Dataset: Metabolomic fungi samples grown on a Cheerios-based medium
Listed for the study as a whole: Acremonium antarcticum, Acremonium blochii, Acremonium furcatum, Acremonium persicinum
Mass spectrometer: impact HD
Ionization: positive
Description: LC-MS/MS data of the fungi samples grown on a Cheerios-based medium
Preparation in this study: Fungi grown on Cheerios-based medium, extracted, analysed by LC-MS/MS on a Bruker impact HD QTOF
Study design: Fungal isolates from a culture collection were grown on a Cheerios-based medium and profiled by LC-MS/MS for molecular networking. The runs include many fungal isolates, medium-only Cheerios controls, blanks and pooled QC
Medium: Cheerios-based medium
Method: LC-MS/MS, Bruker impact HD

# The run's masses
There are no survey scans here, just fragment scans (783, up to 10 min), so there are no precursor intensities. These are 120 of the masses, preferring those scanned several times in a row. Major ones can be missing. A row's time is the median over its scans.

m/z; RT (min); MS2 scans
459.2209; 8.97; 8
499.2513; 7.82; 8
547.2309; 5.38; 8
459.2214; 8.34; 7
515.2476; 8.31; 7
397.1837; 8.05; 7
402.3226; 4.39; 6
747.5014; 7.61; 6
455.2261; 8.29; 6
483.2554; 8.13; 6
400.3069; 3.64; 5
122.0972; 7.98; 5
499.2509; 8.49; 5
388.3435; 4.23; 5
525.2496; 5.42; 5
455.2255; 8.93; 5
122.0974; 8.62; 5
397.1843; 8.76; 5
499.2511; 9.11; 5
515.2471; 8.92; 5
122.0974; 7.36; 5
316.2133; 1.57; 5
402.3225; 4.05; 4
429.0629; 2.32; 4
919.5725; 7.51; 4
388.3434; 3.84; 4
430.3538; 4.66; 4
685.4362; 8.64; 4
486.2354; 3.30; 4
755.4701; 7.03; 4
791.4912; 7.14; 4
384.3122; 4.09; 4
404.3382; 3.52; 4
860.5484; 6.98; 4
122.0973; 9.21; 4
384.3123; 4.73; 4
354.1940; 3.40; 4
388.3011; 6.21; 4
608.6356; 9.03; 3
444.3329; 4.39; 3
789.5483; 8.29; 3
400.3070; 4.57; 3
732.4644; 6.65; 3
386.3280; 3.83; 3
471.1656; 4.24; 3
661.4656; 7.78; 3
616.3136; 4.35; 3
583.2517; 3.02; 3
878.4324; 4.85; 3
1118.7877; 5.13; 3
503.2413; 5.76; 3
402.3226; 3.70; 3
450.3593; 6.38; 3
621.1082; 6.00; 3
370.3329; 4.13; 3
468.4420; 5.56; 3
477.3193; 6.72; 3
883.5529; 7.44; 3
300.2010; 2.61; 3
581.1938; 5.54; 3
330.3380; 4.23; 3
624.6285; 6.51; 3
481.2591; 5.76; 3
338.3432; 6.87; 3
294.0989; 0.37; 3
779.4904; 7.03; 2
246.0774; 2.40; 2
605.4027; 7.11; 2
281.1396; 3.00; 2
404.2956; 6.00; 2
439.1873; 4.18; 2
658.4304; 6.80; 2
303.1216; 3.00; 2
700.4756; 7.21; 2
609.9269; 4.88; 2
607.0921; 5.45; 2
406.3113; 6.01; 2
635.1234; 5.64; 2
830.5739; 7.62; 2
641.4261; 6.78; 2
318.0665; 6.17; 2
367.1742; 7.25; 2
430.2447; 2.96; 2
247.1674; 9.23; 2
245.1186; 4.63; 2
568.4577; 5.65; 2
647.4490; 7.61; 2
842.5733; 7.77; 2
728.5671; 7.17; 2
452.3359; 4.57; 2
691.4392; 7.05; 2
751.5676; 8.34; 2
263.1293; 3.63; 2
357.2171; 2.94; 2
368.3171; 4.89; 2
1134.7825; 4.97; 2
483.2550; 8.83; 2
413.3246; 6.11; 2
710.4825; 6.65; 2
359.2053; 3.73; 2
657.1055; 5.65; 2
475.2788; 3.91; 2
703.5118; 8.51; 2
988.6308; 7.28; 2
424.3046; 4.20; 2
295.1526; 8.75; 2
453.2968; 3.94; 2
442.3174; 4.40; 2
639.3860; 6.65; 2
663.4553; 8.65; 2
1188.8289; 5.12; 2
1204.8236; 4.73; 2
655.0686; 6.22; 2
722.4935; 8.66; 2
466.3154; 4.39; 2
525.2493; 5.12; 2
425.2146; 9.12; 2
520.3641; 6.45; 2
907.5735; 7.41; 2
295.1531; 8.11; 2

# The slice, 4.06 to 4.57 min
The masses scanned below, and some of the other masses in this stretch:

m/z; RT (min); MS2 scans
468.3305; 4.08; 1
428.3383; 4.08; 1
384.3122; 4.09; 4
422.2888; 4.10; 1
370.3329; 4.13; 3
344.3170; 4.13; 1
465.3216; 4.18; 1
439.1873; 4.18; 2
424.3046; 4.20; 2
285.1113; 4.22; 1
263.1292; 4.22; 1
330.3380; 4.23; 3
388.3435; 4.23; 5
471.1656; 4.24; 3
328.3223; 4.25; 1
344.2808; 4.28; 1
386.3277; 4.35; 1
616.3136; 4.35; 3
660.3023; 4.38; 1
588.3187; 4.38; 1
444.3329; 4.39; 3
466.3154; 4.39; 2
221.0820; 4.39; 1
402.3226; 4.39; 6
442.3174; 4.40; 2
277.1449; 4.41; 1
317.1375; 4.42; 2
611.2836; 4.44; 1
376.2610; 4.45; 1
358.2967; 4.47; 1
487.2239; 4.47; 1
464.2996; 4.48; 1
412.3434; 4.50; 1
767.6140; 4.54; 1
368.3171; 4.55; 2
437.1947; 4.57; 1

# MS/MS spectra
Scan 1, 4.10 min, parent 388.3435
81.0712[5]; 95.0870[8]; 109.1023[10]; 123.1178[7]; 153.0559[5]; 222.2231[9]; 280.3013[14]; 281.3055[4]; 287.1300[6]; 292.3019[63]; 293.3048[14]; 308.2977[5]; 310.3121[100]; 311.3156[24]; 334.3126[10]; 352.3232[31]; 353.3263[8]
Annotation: C22H46NO4+; most likely C22H45NO4 as [M+H]+. No structure assigned. (p = 0.97)

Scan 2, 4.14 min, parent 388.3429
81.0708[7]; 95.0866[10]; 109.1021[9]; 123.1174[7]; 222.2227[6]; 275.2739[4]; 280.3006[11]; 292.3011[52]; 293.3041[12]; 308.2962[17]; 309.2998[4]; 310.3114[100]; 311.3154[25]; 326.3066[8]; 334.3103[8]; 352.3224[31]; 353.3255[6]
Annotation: Ion formula C22H46NO4+; adduct and structure open. (p = 1.00)

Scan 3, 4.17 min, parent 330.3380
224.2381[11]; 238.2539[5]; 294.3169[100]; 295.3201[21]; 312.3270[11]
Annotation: C20H44NO2+; most likely C20H43NO2 as [M+H]+. No structure assigned. (p = 0.83)

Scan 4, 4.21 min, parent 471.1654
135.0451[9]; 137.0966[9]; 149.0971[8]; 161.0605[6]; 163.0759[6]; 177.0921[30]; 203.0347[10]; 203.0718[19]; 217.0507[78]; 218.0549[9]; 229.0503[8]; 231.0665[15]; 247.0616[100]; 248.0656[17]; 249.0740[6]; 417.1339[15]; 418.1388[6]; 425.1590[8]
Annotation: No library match. Candidate ion formulas, none certain: C20H27N2O11+, score 0.28. Mass differences fit 3 H2O to 417.1339.

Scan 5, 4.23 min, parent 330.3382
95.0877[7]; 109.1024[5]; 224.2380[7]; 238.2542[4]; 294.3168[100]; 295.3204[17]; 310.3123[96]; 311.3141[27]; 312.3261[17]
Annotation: C20H44NO2+; most likely C20H43NO2 as [M+H]+. No structure assigned.

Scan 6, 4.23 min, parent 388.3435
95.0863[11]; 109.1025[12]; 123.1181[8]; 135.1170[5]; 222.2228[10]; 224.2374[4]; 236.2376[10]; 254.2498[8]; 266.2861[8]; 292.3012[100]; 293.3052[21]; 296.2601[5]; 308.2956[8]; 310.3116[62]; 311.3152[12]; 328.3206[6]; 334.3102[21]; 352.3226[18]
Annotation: C22H46NO4+; most likely C22H45NO4 as [M+H]+. No structure assigned. (p = 0.95)

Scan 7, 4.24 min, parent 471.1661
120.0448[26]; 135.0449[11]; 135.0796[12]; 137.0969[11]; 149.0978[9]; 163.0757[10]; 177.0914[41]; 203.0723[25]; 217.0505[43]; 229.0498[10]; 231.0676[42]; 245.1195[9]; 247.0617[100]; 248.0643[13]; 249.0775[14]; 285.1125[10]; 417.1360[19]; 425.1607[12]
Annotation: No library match. No formula scored well. Mass differences fit CH2O2 to 425.1607, 3 H2O to 417.1360. Low-mass fragments fit 149.0978 C10H13O+.

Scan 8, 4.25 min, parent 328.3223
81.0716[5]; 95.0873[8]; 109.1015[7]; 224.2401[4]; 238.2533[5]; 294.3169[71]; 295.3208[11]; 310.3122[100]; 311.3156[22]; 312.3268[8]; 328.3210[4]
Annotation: Ion formula C20H42NO2+; adduct and structure open.

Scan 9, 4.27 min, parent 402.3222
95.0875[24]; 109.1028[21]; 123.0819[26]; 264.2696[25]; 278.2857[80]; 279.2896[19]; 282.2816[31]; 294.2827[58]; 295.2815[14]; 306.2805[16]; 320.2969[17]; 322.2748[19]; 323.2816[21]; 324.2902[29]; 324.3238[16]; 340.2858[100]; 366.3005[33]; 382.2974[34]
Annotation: Best ion formula, uncertain: C22H44NO5+. (p = 0.69)

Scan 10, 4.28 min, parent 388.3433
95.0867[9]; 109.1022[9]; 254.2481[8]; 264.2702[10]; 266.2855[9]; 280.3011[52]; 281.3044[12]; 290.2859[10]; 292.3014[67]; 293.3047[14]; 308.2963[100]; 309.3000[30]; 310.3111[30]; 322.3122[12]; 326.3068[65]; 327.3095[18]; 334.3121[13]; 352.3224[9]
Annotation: Best ion formula, uncertain: C22H46NO4+. Another ion of the same compound would help confirm this. (p = 0.78)

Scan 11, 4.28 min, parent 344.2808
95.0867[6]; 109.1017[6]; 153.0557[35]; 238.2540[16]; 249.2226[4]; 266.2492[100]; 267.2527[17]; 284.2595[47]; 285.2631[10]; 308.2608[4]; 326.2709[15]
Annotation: Ion formula C19H38NO4+; adduct and structure open. (p = 0.99)

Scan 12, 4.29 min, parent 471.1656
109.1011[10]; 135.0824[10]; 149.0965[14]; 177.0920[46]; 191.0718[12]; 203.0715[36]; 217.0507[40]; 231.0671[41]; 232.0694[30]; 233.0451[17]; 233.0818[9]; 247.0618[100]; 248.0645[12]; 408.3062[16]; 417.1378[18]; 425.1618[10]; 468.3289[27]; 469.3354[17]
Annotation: Best ion formula, uncertain: C25H27O9+. A better scan would help confirm this. (p = 0.66)

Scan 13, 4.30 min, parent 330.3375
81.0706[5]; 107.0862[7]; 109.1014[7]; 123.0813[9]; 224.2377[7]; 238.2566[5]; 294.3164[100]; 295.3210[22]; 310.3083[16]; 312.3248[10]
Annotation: Fragments: 294.3164 C20H40N+, 109.1014 C8H13+, 107.0862 C8H11+, 81.0706 C6H9+. C20H44NO2+; most likely C20H43NO2 as [M+H]+. No structure assigned. (p = 0.80)

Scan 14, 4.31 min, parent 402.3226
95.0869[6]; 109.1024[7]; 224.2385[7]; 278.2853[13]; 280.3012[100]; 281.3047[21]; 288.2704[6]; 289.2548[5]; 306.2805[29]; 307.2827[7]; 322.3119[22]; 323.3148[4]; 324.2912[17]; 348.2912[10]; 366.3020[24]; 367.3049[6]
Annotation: C22H44NO5+; most likely C22H43NO5 as [M+H]+. No structure assigned. (p = 0.84)

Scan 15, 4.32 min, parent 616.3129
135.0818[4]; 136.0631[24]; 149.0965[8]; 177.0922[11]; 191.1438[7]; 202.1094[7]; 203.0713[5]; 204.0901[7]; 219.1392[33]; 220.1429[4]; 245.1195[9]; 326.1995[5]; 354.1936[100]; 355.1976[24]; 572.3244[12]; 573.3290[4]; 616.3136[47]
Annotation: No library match. No formula scored well. Mass differences fit CO2 to 572.3244.

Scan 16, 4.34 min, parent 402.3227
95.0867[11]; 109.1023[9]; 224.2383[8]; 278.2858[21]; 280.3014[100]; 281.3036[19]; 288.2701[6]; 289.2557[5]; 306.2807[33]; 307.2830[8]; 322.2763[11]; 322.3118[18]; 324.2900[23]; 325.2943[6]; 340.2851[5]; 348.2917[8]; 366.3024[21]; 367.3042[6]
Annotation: Fragment formulas: 366.3024 C22H40NO3+, 322.3118 C21H40NO+, 306.2807 C20H36NO+, 280.3014 C19H38N+, 278.2858 C19H36N+, 95.0867 C7H11+. C22H44NO5+; most likely C22H43NO5 as [M+H]+. No structure assigned. (p = 0.83)

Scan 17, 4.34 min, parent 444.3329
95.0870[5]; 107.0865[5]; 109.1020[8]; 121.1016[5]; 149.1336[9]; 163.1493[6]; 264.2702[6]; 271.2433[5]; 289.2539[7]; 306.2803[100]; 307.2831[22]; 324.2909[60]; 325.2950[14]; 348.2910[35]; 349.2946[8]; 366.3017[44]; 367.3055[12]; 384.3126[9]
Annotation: C24H46NO6+; most likely C24H45NO6 as [M+H]+. No structure assigned. (p = 0.78)

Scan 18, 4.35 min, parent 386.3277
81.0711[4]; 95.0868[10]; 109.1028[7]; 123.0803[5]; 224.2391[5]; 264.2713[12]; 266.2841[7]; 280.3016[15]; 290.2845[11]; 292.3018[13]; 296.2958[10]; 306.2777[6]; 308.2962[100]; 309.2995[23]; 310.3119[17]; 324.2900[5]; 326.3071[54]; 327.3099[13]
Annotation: Ion formula C22H44NO4+; adduct and structure open. (p = 1.00)

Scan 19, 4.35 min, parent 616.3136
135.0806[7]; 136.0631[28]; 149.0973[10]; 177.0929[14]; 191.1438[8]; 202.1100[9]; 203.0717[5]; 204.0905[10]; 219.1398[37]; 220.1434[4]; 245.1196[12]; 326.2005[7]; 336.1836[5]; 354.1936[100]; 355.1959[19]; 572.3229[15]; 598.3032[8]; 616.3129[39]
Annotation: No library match. No formula scored well. Low-mass fragments fit 149.0973 C10H13O+.

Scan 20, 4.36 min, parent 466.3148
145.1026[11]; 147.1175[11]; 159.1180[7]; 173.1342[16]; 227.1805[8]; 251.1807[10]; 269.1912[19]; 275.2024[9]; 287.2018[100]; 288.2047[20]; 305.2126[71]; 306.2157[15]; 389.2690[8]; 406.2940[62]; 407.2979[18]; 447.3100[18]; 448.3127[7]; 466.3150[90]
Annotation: Elutes with scan 17, and together they fit one molecule, C24H45NO6, as [M+H]+ there and [M+Na]+ here. So this ion is probably C24H45NNaO6+.

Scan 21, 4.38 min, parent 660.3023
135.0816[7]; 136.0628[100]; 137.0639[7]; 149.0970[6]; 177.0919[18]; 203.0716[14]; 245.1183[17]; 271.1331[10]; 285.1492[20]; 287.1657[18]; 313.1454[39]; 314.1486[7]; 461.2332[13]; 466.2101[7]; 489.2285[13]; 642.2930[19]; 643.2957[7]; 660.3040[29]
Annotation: Assigned ions: 642.2930 C33H39F3N5O5+, 287.1657 C18H23O3+, 177.0919 C11H13O2+, 136.0628 C5H6N5+. Formula C33H40F3N5O6 ([M+H]+), rings plus double bonds: 15. No structure assigned.

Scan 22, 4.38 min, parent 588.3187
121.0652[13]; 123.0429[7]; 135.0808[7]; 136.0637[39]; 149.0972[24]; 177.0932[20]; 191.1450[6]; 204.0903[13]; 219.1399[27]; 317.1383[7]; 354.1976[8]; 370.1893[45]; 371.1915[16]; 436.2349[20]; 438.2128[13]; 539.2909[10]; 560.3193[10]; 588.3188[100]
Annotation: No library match. No formula scored well. Low-mass fragments fit 149.0972 C10H13O+.

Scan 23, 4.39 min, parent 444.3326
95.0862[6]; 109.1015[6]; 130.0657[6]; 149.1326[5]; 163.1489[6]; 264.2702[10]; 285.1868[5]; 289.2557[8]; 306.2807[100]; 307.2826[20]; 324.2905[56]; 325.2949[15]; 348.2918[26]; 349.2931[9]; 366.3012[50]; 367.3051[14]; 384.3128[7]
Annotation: Peaks explained: 324.2905 C20H38NO2+, 306.2807 C20H36NO+. C24H46NO6+; most likely C24H45NO6 as [M+H]+. No structure assigned. (p = 0.78)

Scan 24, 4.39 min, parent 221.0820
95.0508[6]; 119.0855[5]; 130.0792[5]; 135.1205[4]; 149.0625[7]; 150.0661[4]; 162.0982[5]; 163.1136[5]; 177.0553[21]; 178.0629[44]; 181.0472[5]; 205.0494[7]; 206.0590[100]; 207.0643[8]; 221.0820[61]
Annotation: Assigned product ions: 177.0553 C10H9O3+, 119.0855 C9H11+, 95.0508 C6H7O+. [M+H]+ of C12H12O4; probably Eugenitin, COc1cc2oc(C)cc(=O)c2c(O)c1C or a near isomer. (p = 0.77). Class: Benzopyrans.
Candidates for C12H12O4 [M+H]+, with the chance of each:
30% Eugenitin, COc1cc2oc(C)cc(=O)c2c(O)c1C
6% 2,6-dimethyl-5-methoxyl-7-hydroxylchromone, COc1c(C)c(O)cc2oc(C)cc(=O)c12
4% Isoeugenitin, COc1cc(O)c2c(=O)cc(C)oc2c1C
60% none of these

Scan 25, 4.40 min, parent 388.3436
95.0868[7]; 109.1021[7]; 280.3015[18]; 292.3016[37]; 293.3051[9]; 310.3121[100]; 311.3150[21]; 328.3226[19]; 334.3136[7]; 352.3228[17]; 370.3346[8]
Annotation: C22H46NO4+; most likely C22H45NO4 as [M+H]+. No structure assigned. (p = 0.97)

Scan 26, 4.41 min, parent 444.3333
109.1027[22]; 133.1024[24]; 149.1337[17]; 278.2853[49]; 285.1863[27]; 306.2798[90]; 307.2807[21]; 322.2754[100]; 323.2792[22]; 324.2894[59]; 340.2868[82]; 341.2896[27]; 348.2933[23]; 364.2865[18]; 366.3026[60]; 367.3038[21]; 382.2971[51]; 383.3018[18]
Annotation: Fragments: 366.3026 C22H40NO3+, 340.2868 C20H38NO3+, 322.2754 C20H36NO2+. Best ion formula, uncertain: C24H46NO6+. (p = 0.80)

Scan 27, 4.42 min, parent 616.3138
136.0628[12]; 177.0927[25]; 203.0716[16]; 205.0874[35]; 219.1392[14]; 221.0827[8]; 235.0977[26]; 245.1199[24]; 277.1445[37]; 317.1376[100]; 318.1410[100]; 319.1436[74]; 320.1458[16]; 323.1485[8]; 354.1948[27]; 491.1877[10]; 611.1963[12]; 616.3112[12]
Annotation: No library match. No formula scored well. Low-mass fragments fit 136.0628 C5H6N5+.

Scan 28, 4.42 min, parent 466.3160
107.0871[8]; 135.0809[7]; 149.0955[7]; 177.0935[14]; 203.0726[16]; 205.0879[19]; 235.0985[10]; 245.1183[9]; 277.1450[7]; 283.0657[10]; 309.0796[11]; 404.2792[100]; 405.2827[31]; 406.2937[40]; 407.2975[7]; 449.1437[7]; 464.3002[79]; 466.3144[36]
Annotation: Elutes with scan 17, and together they fit one molecule, C24H45NO6, as [M+H]+ there and [M+Na]+ here. So this ion is probably C24H45NNaO6+.

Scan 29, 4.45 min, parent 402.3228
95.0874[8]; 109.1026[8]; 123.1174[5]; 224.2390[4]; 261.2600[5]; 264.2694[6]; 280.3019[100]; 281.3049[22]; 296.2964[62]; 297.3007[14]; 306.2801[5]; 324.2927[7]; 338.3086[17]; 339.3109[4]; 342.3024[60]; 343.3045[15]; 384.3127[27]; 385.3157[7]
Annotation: Fragment formulas: 384.3127 C22H42NO4+, 342.3024 C20H40NO3+, 296.2964 C19H38NO+, 280.3019 C19H38N+. C22H44NO5+; most likely C22H43NO5 as [M+H]+. No structure assigned. (p = 0.92)

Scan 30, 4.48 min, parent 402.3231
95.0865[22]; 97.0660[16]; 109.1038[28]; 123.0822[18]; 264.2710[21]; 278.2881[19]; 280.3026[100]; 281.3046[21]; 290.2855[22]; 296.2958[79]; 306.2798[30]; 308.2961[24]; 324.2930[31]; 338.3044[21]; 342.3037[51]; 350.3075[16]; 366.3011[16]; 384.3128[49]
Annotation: Fragments: 342.3037 C20H40NO3+, 296.2958 C19H38NO+, 280.3026 C19H38N+. C22H44NO5+; most likely C22H43NO5 as [M+H]+. No structure assigned. (p = 0.89)

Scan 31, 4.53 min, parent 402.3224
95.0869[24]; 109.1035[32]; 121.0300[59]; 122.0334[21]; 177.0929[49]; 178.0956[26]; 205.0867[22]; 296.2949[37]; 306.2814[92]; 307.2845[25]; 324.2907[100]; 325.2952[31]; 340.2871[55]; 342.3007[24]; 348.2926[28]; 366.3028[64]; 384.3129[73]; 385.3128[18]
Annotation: Ion formula C22H44NO5+; adduct and structure open. (p = 0.92)

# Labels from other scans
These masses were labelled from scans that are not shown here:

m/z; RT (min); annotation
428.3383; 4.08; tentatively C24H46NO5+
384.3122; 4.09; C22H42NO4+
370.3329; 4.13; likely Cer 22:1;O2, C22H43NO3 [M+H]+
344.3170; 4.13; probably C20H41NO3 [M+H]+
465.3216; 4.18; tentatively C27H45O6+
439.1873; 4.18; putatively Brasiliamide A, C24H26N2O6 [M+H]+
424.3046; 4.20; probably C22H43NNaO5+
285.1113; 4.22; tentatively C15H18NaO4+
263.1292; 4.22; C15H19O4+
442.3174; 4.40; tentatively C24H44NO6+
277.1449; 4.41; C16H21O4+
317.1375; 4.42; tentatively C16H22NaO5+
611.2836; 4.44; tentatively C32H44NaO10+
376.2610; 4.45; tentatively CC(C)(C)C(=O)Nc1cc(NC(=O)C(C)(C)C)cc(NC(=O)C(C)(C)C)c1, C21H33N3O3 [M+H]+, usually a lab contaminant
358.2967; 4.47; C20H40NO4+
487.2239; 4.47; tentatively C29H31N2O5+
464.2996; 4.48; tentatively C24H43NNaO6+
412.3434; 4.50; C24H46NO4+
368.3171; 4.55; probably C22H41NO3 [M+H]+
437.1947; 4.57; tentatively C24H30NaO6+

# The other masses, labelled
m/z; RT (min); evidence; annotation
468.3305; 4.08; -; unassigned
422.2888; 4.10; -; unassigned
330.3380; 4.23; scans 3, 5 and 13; probably C20H43NO2 [M+H]+
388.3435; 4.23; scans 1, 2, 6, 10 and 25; probably C22H45NO4 [M+H]+
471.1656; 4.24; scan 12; tentatively C25H27O9+
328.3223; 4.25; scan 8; probably C20H42NO2+
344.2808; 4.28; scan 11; C19H38NO4+
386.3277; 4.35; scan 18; C22H44NO4+
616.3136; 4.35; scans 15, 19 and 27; unassigned
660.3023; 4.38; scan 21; probably C33H40F3N5O6 [M+H]+
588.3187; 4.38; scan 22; unassigned
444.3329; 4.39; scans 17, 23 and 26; probably C24H45NO6 [M+H]+
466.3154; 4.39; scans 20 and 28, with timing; probably [M+Na]+ of the molecule that gives 444.3329 (C24H45NO6)
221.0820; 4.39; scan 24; likely Eugenitin or an isomer, C12H12O4 [M+H]+
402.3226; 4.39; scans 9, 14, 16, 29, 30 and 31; probably C22H43NO5 [M+H]+
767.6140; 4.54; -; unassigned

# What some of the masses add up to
- At 4.39 min, 2 masses probably come from one molecule, C24H45NO6: 444.3329 [M+H]+ and 466.3154 [M+Na]+.